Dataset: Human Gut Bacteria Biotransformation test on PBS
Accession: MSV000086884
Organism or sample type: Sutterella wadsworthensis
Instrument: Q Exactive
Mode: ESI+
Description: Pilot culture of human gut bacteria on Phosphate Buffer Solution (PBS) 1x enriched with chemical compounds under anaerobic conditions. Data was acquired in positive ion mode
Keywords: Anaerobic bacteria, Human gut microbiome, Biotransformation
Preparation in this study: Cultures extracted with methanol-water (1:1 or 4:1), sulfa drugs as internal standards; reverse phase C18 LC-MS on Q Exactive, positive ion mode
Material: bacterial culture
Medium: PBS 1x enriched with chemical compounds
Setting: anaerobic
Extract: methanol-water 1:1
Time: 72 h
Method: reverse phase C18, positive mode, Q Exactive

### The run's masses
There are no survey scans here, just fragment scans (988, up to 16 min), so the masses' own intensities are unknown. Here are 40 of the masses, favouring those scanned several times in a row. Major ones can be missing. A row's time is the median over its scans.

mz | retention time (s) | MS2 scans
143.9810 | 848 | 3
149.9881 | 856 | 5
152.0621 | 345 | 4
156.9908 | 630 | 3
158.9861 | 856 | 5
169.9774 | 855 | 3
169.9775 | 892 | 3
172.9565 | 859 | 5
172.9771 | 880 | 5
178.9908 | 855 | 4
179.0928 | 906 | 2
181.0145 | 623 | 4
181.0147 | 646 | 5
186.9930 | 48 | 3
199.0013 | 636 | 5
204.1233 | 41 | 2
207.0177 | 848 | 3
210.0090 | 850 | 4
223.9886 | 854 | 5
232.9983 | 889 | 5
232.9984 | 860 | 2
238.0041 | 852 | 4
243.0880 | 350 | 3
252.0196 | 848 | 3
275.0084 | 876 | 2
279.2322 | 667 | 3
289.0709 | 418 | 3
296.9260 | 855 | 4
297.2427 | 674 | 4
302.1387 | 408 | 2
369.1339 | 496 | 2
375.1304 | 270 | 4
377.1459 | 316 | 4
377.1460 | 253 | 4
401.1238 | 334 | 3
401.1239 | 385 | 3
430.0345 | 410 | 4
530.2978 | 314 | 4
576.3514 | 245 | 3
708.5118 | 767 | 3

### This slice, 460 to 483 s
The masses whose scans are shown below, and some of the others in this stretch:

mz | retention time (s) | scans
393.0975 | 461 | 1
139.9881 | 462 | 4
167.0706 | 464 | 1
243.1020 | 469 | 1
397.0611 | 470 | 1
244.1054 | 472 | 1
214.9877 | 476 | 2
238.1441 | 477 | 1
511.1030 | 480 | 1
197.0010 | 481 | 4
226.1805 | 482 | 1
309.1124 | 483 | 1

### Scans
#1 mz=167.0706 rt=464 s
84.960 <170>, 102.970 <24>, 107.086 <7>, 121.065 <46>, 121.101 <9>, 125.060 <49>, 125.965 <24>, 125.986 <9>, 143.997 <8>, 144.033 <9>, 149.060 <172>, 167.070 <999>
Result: Likely Paeonol, COc1ccc(C(C)=O)c(O)c1 (C9H10O3, [M+H]+). (p = 0.81). Likely class: Organooxygen compounds.
Possible structures for C9H10O3 [M+H]+ (probability):
0.81 Paeonol, COc1ccc(C(C)=O)c(O)c1
0.05 2'-Hydroxy-5'-methoxyacetophenone, COc1ccc(O)c(C(C)=O)c1
0.03 COc1cccc(O)c1C(C)=O
0.11 not listed
Fragment ions:
167.070 = C9H11O3+ precursor
149.060 = C9H9O2+ (H2O lost)
125.060 = C7H9O2+ (C2H2O lost)
121.065 = C8H9O+ (CH2O2 lost)

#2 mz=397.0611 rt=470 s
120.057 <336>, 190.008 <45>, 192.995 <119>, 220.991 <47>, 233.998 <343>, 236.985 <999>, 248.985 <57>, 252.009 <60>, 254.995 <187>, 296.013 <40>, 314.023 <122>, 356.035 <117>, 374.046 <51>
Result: Ranked ion formulas (unconfirmed): C18H13N4O5S+, score 0.15. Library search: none.

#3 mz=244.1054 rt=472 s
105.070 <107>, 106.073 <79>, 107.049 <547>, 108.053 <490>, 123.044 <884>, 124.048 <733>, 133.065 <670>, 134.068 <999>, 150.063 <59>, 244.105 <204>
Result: Ion formula C15H15O3+; adduct and structure open. What was isolated is the M+1 isotope of that ion.

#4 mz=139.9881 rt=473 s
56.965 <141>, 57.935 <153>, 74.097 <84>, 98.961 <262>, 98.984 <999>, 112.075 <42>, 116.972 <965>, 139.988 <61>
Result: Likely inorganic or metal-containing ion. (p = 0.80)

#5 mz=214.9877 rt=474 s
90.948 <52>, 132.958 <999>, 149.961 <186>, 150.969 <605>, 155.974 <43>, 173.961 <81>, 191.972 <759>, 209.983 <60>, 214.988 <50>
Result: Likely inorganic or metal-containing ion. (p = 0.80)

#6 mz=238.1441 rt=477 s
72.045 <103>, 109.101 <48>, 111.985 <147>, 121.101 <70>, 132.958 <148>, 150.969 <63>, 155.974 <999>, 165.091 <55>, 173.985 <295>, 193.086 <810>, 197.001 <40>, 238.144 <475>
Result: Likely formula C13H19NO3 ([M+H]+, ion C13H20NO3+). Some main peaks are unassigned, so the spectrum may be mixed.

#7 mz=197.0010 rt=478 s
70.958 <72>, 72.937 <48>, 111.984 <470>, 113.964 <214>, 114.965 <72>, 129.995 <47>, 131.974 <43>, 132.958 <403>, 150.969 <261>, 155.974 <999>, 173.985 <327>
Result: Likely inorganic or metal-containing ion. (p = 0.80)

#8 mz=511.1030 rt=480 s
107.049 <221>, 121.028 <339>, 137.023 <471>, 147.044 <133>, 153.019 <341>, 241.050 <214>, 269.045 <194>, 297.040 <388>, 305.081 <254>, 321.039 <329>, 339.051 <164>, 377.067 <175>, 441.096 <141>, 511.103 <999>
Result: Likely formula C29H18O9 ([M+H]+, ion C29H19O9+). (p = 0.78).
Fragment ions:
511.103 = C29H19O9+ precursor
377.067 = C21H13O7+
339.051 = C18H11O7+
305.081 = C19H13O4+
297.040 = C16H9O6+
269.045 = C15H9O5+
241.050 = C14H9O4+
153.019 = C7H5O4+
147.044 = C9H7O2+
137.023 = C7H5O3+
121.028 = C7H5O2+
107.049 = C7H7O+

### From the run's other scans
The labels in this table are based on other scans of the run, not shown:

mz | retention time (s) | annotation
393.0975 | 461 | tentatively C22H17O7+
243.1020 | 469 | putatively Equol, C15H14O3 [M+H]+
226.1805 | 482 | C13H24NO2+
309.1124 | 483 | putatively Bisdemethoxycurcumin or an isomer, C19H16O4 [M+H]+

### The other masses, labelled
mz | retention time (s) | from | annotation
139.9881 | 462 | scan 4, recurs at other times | probably an inorganic or metal-containing ion (perhaps background, or a peak's tail)
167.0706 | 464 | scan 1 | likely Paeonol, C9H10O3 [M+H]+
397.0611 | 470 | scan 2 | not assigned
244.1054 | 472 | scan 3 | perhaps an isotope peak of C15H15O3+
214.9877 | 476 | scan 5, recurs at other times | probably an inorganic or metal-containing ion (perhaps background, or a peak's tail)
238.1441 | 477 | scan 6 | probably C13H19NO3 [M+H]+ (the spectrum may be mixed)
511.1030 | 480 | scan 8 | probably C29H18O9 [M+H]+
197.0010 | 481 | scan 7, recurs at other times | probably an inorganic or metal-containing ion (perhaps background, or a peak's tail)